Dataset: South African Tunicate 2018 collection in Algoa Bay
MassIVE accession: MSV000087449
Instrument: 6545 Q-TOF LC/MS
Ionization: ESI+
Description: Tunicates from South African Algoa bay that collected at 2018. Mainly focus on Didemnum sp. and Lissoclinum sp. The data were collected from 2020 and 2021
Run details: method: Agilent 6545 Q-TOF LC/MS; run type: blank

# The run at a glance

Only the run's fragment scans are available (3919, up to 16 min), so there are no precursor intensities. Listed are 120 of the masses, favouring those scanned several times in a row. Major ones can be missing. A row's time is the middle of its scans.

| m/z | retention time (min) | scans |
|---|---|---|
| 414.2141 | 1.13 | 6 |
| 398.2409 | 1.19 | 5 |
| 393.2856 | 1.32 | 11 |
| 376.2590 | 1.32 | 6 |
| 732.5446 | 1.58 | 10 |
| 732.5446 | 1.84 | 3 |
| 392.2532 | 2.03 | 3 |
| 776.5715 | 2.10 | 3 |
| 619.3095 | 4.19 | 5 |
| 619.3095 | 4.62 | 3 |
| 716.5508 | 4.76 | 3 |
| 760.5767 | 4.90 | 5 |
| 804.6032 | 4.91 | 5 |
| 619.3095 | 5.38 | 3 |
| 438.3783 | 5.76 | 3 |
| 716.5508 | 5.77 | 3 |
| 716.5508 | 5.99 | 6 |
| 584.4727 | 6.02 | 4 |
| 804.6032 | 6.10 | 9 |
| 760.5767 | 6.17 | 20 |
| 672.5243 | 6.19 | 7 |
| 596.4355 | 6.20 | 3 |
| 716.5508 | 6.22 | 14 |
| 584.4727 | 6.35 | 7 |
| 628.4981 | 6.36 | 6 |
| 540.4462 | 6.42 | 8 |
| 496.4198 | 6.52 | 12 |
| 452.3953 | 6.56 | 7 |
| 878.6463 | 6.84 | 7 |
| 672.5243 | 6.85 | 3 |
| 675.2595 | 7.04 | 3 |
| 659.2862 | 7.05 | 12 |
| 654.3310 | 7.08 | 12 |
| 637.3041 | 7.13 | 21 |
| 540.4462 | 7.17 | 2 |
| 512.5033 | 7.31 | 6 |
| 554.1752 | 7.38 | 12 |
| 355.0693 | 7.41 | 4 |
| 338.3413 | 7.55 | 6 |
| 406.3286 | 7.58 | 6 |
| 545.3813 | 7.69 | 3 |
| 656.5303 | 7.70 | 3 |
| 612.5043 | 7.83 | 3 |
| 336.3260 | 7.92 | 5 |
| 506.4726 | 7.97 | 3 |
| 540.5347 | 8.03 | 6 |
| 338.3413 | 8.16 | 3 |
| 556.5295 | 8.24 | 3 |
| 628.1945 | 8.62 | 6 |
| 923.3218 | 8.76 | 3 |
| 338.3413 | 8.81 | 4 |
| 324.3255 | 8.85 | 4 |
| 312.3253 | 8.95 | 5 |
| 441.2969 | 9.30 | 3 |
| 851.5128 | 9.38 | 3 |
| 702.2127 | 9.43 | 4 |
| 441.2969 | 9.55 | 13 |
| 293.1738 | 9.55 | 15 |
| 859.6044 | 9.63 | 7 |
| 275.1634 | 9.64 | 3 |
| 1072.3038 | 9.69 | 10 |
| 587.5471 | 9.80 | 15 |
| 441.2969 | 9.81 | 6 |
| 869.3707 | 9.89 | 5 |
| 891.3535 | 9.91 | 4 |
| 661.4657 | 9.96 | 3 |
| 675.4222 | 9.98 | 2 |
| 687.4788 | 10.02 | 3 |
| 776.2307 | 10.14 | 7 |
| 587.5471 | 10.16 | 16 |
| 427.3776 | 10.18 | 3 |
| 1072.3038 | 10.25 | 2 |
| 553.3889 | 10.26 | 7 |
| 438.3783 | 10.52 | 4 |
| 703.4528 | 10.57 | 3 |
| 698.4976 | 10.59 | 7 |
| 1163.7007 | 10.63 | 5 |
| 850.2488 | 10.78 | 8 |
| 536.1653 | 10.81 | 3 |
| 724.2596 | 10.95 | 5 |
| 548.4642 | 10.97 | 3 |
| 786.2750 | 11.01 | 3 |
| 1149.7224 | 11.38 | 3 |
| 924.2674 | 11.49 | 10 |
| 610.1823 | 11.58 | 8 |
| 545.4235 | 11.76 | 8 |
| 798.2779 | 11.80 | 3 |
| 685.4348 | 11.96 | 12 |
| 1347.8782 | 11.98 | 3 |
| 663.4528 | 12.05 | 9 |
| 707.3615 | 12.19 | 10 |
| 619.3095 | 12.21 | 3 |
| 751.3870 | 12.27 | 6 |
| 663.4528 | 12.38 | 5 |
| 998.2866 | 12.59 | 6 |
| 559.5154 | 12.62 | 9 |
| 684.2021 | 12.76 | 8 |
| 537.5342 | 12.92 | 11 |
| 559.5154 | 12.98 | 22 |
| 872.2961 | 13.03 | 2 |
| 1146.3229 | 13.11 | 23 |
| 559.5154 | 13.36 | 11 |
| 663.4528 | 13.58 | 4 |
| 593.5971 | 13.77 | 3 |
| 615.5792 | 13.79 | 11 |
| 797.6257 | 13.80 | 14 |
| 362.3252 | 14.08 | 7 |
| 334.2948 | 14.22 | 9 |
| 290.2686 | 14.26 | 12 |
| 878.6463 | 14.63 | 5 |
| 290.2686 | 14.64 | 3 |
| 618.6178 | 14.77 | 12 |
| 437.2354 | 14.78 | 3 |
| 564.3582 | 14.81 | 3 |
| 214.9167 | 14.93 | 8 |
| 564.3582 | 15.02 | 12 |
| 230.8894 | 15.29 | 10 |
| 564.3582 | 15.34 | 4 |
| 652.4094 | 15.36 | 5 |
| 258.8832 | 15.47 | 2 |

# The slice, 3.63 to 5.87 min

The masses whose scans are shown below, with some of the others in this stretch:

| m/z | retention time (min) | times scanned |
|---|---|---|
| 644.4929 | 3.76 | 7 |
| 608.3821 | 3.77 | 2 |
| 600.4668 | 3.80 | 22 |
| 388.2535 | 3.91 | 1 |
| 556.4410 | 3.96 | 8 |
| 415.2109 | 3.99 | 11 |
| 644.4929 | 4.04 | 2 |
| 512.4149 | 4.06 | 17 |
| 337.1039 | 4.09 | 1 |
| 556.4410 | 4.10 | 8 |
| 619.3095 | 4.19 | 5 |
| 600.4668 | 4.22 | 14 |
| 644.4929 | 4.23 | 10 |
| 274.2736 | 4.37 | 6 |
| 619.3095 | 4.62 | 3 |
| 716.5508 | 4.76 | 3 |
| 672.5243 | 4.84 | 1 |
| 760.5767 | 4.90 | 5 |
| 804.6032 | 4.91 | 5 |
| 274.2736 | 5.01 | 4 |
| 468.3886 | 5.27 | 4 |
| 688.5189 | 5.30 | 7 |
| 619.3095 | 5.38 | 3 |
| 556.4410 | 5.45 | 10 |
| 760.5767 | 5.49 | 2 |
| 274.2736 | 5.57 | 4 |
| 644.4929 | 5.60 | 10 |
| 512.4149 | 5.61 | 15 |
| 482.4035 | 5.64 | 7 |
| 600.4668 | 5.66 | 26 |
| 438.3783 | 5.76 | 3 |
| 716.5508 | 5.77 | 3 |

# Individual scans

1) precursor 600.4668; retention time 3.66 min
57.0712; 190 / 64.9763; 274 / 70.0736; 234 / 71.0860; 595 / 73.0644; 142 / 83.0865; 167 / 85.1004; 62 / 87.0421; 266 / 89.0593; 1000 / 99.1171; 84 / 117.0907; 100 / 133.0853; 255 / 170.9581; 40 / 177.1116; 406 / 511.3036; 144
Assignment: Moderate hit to Polidocanol, CCCCCCCCCCCCOCCOCCOCCOCCOCCOCCOCCOCCOCCO; C30H62O10 as [M+NH4]+. The formula is firmer than the structure. Branching and double-bond position are not determined by this spectrum.
Peak formulas, by exact mass: 71.0860 C5H11+ | 73.0644 C4H9O+ | 85.1004 C6H13+ | 89.0593 C4H9O2+ | 99.1171 C7H15+ | 117.0907 C6H13O2+ | 133.0853 C6H13O3+ | 177.1116 C8H17O4+

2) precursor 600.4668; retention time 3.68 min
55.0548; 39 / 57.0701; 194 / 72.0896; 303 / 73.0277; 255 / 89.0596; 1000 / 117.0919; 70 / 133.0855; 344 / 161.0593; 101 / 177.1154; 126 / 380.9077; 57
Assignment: [M+NH4]+ of C30H62O10: Polidocanol, CCCCCCCCCCCCOCCOCCOCCOCCOCCOCCOCCOCCOCCO, or an isomer much like it. Confidence 0.93. Likely class: Organooxygen compounds.
Possible structures for C30H62O10 [M+NH4]+ (probability): Polidocanol, CCCCCCCCCCCCOCCOCCOCCOCCOCCOCCOCCOCCOCCO (41%) | something else (59%)
Peak formulas, by exact mass: 57.0701 C4H9+ | 73.0277 C3H5O2+ | 89.0596 C4H9O2+ | 117.0919 C6H13O2+ | 133.0855 C6H13O3+ | 161.0593 C10H9O2+ | 177.1154 C11H15NO+•

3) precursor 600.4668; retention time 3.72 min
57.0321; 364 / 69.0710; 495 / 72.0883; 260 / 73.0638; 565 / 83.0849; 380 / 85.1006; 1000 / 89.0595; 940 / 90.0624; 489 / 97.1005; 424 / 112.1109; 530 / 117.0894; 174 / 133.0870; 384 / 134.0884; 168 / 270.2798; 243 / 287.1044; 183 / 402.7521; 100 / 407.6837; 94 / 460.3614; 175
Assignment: Composition C30H66NO10+; not identified further. Confidence 1.00.
Peak formulas, by exact mass: 73.0638 C4H9O+ | 83.0849 C6H11+ | 85.1006 C6H13+ | 89.0595 C4H9O2+ | 97.1005 C7H13+ | 270.2798 C17H36NO+

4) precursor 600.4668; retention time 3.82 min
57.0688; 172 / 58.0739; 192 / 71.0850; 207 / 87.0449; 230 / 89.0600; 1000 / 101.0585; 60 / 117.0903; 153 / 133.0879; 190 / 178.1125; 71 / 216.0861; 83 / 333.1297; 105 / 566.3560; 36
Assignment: Tentative: Polidocanol (C30H62O10, [M+NH4]+), CCCCCCCCCCCCOCCOCCOCCOCCOCCOCCOCCOCCOCCO, or a close isomer. The spectrum does not place double bonds or branches.
Peak formulas, by exact mass: 71.0850 C5H11+ | 87.0449 C4H7O2+ | 89.0600 C4H9O2+ | 117.0903 C6H13O2+ | 133.0879 C9H11N+•

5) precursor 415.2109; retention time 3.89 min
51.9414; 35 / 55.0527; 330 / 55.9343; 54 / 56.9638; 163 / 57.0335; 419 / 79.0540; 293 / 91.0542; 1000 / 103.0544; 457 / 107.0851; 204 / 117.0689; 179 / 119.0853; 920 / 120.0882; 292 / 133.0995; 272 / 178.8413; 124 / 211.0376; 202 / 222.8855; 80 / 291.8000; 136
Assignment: Composition C24H31O6+; not identified further. Confidence 0.91.
Possible structures for C24H32O7 [M+H-H2O]+ (probability): Schizandrin, COc1cc2c(c(OC)c1OC)-c1c(cc(OC)c(OC)c1OC)CC(C)(O)C(C)C2 (11%) | something else (89%)
Peak formulas, by exact mass: 57.0335 C3H5O+ | 79.0540 C6H7+ | 91.0542 C7H7+ | 103.0544 C8H7+ | 107.0851 C8H11+ | 117.0689 C9H9+ | 119.0853 C9H11+ | 211.0376 C13H7O3+

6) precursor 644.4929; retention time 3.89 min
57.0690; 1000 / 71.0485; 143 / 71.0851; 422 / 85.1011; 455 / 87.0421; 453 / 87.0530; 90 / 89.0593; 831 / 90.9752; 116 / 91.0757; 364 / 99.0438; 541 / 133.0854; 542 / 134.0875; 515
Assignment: C32H70NO11+; most likely C32H66O11 as [M+NH4]+. No structure assigned. Confidence 0.92.
Possible structures for C32H66O11 [M+NH4]+ (probability): CCCCCCCCCCCCOCCOCCOCCOCCOCCOCCOCCOCCOCCOCCO (51%) | something else (49%)
Peak formulas, by exact mass: 57.0690 C4H9+ | 71.0485 C4H7O+ | 71.0851 C5H11+ | 85.1011 C6H13+ | 89.0593 C4H9O2+ | 91.0757 C4H11O2+ | 99.0438 C5H7O2+ | 133.0854 C6H13O3+

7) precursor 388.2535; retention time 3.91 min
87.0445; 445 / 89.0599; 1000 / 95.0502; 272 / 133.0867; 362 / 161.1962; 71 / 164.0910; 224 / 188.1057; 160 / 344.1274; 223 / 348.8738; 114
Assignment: Composition C16H38NO9+; not identified further. Confidence 1.00.
Peak formulas, by exact mass: 87.0445 C4H7O2+ | 89.0599 C4H9O2+ | 133.0867 C6H13O3+ | 164.0910 C6H14NO4+

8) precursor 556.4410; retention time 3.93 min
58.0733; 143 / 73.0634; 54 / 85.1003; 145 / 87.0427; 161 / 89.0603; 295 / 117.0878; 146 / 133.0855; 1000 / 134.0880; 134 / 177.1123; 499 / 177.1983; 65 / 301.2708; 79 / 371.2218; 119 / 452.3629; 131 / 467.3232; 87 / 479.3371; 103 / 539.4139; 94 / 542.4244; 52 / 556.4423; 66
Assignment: C28H62NO9+; most likely C28H58O9 as [M+NH4]+. No structure assigned. Confidence 0.96.
Possible structures for C28H58O9 [M+NH4]+ (probability): Octaethylene glycol monododecyl ether, CCCCCCCCCCCCOCCOCCOCCOCCOCCOCCOCCOCCO (50%) | CCCCCCOCCOCCOCCOCCOCCOCCOCCOCCOCCCCCC (4%) | something else (46%)
Peak formulas, by exact mass: 85.1003 C6H13+ | 89.0603 C4H9O2+ | 133.0855 C6H13O3+ | 177.1123 C8H17O4+ | 539.4139 C28H59O9+ loss of NH3 | 556.4423 C28H62NO9+ precursor

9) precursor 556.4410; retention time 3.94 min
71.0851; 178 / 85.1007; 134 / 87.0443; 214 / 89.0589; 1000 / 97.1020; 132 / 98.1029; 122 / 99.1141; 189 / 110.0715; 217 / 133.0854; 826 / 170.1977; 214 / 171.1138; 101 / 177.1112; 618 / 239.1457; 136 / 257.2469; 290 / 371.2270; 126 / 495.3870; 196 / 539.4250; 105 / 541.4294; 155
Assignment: C28H62NO9+; most likely C28H58O9 as [M+NH4]+. No structure assigned. Confidence 0.99. Likely class: Organooxygen compounds.
Possible structures for C28H58O9 [M+NH4]+ (probability): Octaethylene glycol monododecyl ether, CCCCCCCCCCCCOCCOCCOCCOCCOCCOCCOCCOCCO (50%) | something else (50%)
Peak formulas, by exact mass: 71.0851 C5H11+ | 85.1007 C6H13+ | 87.0443 C4H7O2+ | 89.0589 C4H9O2+ | 97.1020 C7H13+ | 133.0854 C6H13O3+ | 177.1112 C8H17O4+ | 257.2469 C16H33O2+ | 371.2270 C16H35O9+ | 495.3870 C26H55O8+ loss of C2H7NO

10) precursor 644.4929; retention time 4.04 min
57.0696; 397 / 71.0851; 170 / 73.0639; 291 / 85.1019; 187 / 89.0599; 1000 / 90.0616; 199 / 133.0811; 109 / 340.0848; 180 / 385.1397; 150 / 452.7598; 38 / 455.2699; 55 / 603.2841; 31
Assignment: C32H70NO11+; most likely C32H66O11 as [M+NH4]+. No structure assigned. Confidence 0.94. Likely class: Organooxygen compounds.
Possible structures for C32H66O11 [M+NH4]+ (probability): CCCCCCCCCCCCOCCOCCOCCOCCOCCOCCOCCOCCOCCOCCO (52%) | something else (48%)
Peak formulas, by exact mass: 57.0696 C4H9+ | 71.0851 C5H11+ | 73.0639 C4H9O+ | 85.1019 C6H13+ | 89.0599 C4H9O2+

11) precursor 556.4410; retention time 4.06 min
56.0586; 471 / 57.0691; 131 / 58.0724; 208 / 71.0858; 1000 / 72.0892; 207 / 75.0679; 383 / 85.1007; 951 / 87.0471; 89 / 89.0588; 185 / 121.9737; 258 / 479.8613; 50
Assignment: Composition C28H62NO9+; not identified further. Confidence 0.95.
Peak formulas, by exact mass: 57.0691 C4H9+ | 71.0858 C5H11+ | 85.1007 C6H13+ | 89.0588 C4H9O2+

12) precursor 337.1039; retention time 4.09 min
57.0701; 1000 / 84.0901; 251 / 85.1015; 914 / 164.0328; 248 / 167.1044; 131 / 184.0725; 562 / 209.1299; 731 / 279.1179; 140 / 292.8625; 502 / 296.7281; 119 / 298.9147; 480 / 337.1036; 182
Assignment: Small ions: 85.1015 C6H13+, 57.0701 C4H9+. Candidate ion formulas, none certain: C18H18NaO5+ 0.17. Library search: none.

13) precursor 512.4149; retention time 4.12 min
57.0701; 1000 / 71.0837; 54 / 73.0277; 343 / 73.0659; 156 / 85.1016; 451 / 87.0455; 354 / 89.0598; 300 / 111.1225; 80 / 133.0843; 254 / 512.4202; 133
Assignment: C26H58NO8+; most likely C26H54O8 as [M+NH4]+. No structure assigned. Confidence 0.93.
Possible structures for C26H54O8 [M+NH4]+ (probability): Dodecylheptaglycol, CCCCCCCCCCCCOCCOCCOCCOCCOCCOCCOCCO (53%) | something else (47%)
Peak formulas, by exact mass: 57.0701 C4H9+ | 73.0277 C3H5O2+ | 85.1016 C6H13+ | 89.0598 C4H9O2+ | 512.4202 C26H58NO8+ precursor

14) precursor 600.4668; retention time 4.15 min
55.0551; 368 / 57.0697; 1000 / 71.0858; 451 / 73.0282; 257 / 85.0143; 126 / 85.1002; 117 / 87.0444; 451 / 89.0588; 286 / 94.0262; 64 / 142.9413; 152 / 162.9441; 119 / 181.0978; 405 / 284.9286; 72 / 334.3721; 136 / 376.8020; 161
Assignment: [M+NH4]+ of C30H62O10: Polidocanol, CCCCCCCCCCCCOCCOCCOCCOCCOCCOCCOCCOCCOCCO, or an isomer much like it. Confidence 1.00. Likely class: Organooxygen compounds.
Possible structures for C30H62O10 [M+NH4]+ (probability): Polidocanol, CCCCCCCCCCCCOCCOCCOCCOCCOCCOCCOCCOCCOCCO (44%) | CCCCCCCCOCCOCCOCCOCCOCCOCCOCCOCCOCCOCCCC (10%) | CCCCCCCCCCCCC(O)COCCOCCOCCOCCOCCOCCOCCOCCO (4%) | something else (42%)
Peak formulas, by exact mass: 55.0551 C4H7+ | 57.0697 C4H9+ | 71.0858 C5H11+ | 73.0282 C3H5O2+ | 85.1002 C6H13+ | 87.0444 C4H7O2+ | 89.0588 C4H9O2+

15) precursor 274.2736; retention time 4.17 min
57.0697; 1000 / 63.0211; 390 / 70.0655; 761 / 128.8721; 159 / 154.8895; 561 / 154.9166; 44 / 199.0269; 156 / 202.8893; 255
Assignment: Composition C16H36NO2+; not identified further. Confidence 0.99.
Peak formulas, by exact mass: 57.0697 C4H9+ | 70.0655 C4H8N+

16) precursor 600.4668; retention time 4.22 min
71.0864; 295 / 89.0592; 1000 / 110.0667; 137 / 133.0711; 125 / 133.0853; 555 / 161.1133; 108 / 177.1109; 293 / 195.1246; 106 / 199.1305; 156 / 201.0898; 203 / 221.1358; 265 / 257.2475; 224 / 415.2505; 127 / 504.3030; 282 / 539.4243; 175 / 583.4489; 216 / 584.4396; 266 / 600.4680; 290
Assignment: Composition C30H66NO10+; not identified further. Confidence 1.00.
Peak formulas, by exact mass: 71.0864 C5H11+ | 89.0592 C4H9O2+ | 133.0853 C6H13O3+ | 195.1246 C11H17NO2+• | 201.0898 C13H13O2+ | 257.2475 C16H33O2+ | 584.4396 C29H62NO10+ loss of CH4 | 600.4680 C30H66NO10+ precursor

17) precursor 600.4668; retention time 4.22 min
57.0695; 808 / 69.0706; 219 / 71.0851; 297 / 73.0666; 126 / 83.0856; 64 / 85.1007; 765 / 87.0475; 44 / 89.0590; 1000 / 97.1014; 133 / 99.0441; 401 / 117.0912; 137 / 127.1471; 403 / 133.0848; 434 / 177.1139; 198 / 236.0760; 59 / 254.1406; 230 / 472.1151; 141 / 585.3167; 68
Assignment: Formula C30H62O10, ion [M+NH4]+. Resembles Polidocanol (CCCCCCCCCCCCOCCOCCOCCOCCOCCOCCOCCOCCOCCO) but not peak for peak; possibly an isomer. Chain, branch and double-bond positions are not determined.
Peak formulas, by exact mass: 57.0695 C4H9+ | 69.0706 C5H9+ | 71.0851 C5H11+ | 83.0856 C6H11+ | 85.1007 C6H13+ | 89.0590 C4H9O2+ | 97.1014 C7H13+ | 117.0912 C6H13O2+ | 127.1471 C9H19+ | 177.1139 C11H15NO+•

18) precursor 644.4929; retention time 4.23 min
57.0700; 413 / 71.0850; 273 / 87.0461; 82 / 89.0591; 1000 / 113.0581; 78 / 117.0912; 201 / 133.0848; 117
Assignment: C32H70NO11+; most likely C32H66O11 as [M+NH4]+. No structure assigned. Confidence 0.95.
Possible structures for C32H66O11 [M+NH4]+ (probability): CCCCCCCCCCCCOCCOCCOCCOCCOCCOCCOCCOCCOCCOCCO (53%) | something else (47%)
Peak formulas, by exact mass: 57.0700 C4H9+ | 71.0850 C5H11+ | 89.0591 C4H9O2+ | 117.0912 C6H13O2+

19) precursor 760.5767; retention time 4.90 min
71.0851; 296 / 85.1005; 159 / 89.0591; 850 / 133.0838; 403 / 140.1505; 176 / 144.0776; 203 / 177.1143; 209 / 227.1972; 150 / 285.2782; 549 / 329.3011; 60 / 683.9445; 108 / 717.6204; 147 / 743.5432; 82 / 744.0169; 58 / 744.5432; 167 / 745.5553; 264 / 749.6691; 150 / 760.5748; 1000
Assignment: Tentative composition C38H82NO13+. Confidence 0.85.
Peak formulas, by exact mass: 71.0851 C5H11+ | 85.1005 C6H13+ | 89.0591 C4H9O2+ | 177.1143 C11H15NO+• | 285.2782 C18H37O2+ | 744.5432 C37H78NO13+ loss of CH4 | 760.5748 C38H82NO13+ precursor

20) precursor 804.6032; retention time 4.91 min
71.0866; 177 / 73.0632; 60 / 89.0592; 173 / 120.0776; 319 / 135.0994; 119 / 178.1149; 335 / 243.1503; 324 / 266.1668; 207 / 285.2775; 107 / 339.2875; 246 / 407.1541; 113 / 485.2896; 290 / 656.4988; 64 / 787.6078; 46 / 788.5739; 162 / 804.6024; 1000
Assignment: Tentative composition C40H86NO14+. This scan alone may not settle the call.

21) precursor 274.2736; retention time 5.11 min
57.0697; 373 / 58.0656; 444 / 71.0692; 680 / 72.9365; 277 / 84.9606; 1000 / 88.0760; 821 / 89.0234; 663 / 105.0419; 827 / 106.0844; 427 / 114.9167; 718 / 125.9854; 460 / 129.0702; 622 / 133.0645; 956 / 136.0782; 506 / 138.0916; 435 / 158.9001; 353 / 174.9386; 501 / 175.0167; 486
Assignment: Tentative composition C16H36NO2+. Some main peaks are unassigned, so the spectrum may be mixed.

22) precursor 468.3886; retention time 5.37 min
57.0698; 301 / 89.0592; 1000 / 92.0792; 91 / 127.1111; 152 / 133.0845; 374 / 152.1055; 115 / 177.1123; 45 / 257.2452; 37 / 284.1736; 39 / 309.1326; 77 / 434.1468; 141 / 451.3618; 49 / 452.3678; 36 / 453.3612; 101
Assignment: Tentatively Hexaethylene glycol monododecyl ether, CCCCCCCCCCCCOCCOCCOCCOCCOCCOCCO or a related isomer (C24H50O7, [M+NH4]+). This scan alone may not settle the call. Confidence 0.50.
Peak formulas, by exact mass: 57.0698 C4H9+ | 127.1111 C8H15O+ | 451.3618 C24H51O7+ loss of NH3

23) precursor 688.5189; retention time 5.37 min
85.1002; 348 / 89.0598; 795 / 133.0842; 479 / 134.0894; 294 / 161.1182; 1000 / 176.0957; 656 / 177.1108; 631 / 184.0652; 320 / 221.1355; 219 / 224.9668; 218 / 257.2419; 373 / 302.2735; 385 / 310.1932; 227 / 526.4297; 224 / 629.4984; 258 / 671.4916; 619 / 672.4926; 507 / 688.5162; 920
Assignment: Tentative composition C34H74NO12+.

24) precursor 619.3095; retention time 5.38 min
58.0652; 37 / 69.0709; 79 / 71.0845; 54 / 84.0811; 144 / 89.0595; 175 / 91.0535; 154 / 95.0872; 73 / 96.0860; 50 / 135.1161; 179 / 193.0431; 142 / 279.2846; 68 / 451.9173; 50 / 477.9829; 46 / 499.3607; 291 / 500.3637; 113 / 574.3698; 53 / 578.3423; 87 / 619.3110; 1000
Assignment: Small ions: 135.1161 C10H15+, 91.0535 C7H7+, 89.0595 C4H9O2+, 84.0811 C5H10N+, 58.0652 C3H8N+. No confident formula. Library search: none.

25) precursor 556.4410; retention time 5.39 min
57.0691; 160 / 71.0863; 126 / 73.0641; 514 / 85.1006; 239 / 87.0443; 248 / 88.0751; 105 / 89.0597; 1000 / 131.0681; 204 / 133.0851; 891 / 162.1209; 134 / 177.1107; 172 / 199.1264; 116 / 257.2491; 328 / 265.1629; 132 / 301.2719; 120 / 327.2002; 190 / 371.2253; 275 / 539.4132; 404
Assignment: Tentatively Octaethylene glycol monododecyl ether, CCCCCCCCCCCCOCCOCCOCCOCCOCCOCCOCCOCCO or a related isomer (C28H58O9, [M+NH4]+). Confidence 0.60.
Peak formulas, by exact mass: 57.0691 C4H9+ | 71.0863 C5H11+ | 73.0641 C4H9O+ | 85.1006 C6H13+ | 87.0443 C4H7O2+ | 89.0597 C4H9O2+ | 133.0851 C6H13O3+ | 301.2719 C18H37O3+ | 327.2002 C14H31O8+ | 371.2253 C16H35O9+ | 539.4132 C28H59O9+ loss of NH3

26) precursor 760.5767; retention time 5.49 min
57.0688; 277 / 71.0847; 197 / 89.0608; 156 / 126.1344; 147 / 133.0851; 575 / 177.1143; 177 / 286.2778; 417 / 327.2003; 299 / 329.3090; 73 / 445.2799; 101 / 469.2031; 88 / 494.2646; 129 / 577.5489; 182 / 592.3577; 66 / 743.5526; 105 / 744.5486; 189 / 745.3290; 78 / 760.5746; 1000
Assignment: Tentative composition C38H82NO13+.

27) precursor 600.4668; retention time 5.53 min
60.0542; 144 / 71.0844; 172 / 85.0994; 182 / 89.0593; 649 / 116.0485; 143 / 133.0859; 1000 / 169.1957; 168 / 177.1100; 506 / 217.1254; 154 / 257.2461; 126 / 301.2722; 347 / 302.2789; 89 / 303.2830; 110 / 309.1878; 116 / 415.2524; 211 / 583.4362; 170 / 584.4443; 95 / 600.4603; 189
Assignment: Tentatively Polidocanol, CCCCCCCCCCCCOCCOCCOCCOCCOCCOCCOCCOCCOCCO or a related isomer (C30H62O10, [M+NH4]+). Confidence 0.62.
Peak formulas, by exact mass: 89.0593 C4H9O2+ | 133.0859 C6H13O3+ | 169.1957 C12H25+ | 257.2461 C16H33O2+ | 301.2722 C18H37O3+ | 415.2524 C18H39O10+

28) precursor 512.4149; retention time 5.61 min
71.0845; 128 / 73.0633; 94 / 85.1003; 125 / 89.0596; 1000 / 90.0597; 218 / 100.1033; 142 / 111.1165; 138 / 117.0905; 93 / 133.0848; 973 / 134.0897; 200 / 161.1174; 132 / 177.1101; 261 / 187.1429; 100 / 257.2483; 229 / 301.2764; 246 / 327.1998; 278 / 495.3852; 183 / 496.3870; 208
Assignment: C26H58NO8+; most likely C26H54O8 as [M+NH4]+. No structure assigned.

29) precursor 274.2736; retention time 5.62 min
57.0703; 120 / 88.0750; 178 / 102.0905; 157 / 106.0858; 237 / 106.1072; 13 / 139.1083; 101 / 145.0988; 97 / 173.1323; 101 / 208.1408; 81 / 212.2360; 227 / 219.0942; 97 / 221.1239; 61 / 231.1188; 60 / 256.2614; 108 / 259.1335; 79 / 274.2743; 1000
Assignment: Tentatively Lauryldiethanolamine, CCCCCCCCCCCCN(CCO)CCO or a related isomer (C16H35NO2, [M+H]+). Confidence 0.61.
Possible structures (probability): Lauryldiethanolamine, CCCCCCCCCCCCN(CCO)CCO as [M+H]+ (44%) | Palmitic acid, CCCCCCCCCCCCCCCC(=O)O as [M+NH4]+ (37%) | something else (19%)
Peak formulas, by exact mass: 57.0703 C4H9+ | 88.0750 C4H10NO+ | 102.0905 C5H12NO+ | 106.0858 C4H12NO2+ | 212.2360 C14H30N+ loss of C2H6O2 | 274.2743 C16H36NO2+ precursor

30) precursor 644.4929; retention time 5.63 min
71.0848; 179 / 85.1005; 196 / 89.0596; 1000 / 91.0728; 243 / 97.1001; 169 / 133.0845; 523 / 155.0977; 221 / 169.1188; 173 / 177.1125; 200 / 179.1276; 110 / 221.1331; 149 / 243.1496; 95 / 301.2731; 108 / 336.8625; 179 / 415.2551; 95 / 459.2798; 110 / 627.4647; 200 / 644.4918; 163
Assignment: Tentatively CCCCCCCCCCCCOCCOCCOCCOCCOCCOCCOCCOCCOCCOCCO or a related isomer (C32H66O11, [M+NH4]+). Confidence 0.69. Likely class: Organooxygen compounds.
Peak formulas, by exact mass: 71.0848 C5H11+ | 85.1005 C6H13+ | 89.0596 C4H9O2+ | 97.1001 C7H13+ | 177.1125 C8H17O4+ | 179.1276 C8H19O4+ | 221.1331 C17H17+ | 301.2731 C18H37O3+ | 415.2551 C18H39O10+ | 459.2798 C20H43O11+ | 627.4647 C32H67O11+ loss of NH3 | 644.4918 C32H70NO11+ precursor

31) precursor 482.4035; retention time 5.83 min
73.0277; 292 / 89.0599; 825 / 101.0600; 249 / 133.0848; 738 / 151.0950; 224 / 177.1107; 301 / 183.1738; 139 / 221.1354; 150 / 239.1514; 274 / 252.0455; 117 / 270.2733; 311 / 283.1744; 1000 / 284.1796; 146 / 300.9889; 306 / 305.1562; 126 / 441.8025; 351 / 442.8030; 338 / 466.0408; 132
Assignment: Composition C25H56NO7+; not identified further. This scan alone may not settle the call.

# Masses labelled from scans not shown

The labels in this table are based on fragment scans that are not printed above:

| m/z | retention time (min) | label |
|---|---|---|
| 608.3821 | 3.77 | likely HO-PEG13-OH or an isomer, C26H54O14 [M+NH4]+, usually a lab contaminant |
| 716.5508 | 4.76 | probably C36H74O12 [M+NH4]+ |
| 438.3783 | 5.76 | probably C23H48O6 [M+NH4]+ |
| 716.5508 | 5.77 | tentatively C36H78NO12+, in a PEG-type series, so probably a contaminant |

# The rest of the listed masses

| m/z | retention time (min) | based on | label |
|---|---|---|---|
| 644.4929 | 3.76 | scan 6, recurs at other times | probably C32H66O11 [M+NH4]+ (perhaps background, or a peak's tail) |
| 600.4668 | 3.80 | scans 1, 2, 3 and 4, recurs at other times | Polidocanol or an isomer, C30H62O10 [M+NH4]+, usually a lab contaminant (perhaps background, or a peak's tail) |
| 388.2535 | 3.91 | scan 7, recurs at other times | C16H38NO9+ (perhaps background, or a peak's tail) |
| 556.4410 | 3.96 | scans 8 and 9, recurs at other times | probably C28H58O9 [M+NH4]+ (perhaps background, or a peak's tail) |
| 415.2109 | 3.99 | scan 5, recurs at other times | C24H31O6+ (perhaps background, or a peak's tail) |
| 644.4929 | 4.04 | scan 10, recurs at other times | probably C32H66O11 [M+NH4]+ (perhaps background, or a peak's tail) |
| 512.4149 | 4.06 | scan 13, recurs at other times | probably C26H54O8 [M+NH4]+ (perhaps background, or a peak's tail) |
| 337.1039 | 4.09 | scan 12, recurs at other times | unknown (perhaps background, or a peak's tail) |
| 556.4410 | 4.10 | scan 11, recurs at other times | C28H62NO9+ (perhaps background, or a peak's tail) |
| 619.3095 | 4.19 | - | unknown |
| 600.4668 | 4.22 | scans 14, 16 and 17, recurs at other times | Polidocanol or an isomer, C30H62O10 [M+NH4]+, usually a lab contaminant (perhaps background, or a peak's tail) |
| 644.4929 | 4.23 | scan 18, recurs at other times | probably C32H66O11 [M+NH4]+ (perhaps background, or a peak's tail) |
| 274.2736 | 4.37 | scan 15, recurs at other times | C16H36NO2+ (perhaps background, or a peak's tail) |
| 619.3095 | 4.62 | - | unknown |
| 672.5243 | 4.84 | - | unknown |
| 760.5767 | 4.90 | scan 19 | tentatively C38H82NO13+ |
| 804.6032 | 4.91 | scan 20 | tentatively C40H86NO14+ |
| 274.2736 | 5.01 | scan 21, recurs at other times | tentatively C16H36NO2+ (the spectrum may be mixed) (perhaps background, or a peak's tail) |
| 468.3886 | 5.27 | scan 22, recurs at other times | tentatively Hexaethylene glycol monododecyl ether or an isomer, C24H50O7 [M+NH4]+, usually a lab contaminant (perhaps background, or a peak's tail) |
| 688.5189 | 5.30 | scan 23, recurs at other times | tentatively C34H74NO12+ (perhaps background, or a peak's tail) |
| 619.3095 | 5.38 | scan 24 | unknown |
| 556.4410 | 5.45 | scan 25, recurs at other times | tentatively Octaethylene glycol monododecyl ether or an isomer, C28H58O9 [M+NH4]+, usually a lab contaminant (perhaps background, or a peak's tail) |
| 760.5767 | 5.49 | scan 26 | tentatively C38H82NO13+, in a PEG-type series, so probably a contaminant |
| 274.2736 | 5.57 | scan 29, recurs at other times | tentatively Lauryldiethanolamine or an isomer, C16H35NO2 [M+H]+, usually a lab contaminant (perhaps background, or a peak's tail) |
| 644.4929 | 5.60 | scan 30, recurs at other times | tentatively CCCCCCCCCCCCOCCOCCOCCOCCOCCOCCOCCOCCOCCOCCO or an isomer, C32H66O11 [M+NH4]+, usually a lab contaminant (perhaps background, or a peak's tail) |
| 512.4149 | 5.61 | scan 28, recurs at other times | probably C26H54O8 [M+NH4]+ (perhaps background, or a peak's tail) |
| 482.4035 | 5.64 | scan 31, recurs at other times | probably C25H56NO7+ (perhaps background, or a peak's tail) |
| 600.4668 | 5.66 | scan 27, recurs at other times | tentatively Polidocanol or an isomer, C30H62O10 [M+NH4]+, usually a lab contaminant (perhaps background, or a peak's tail) |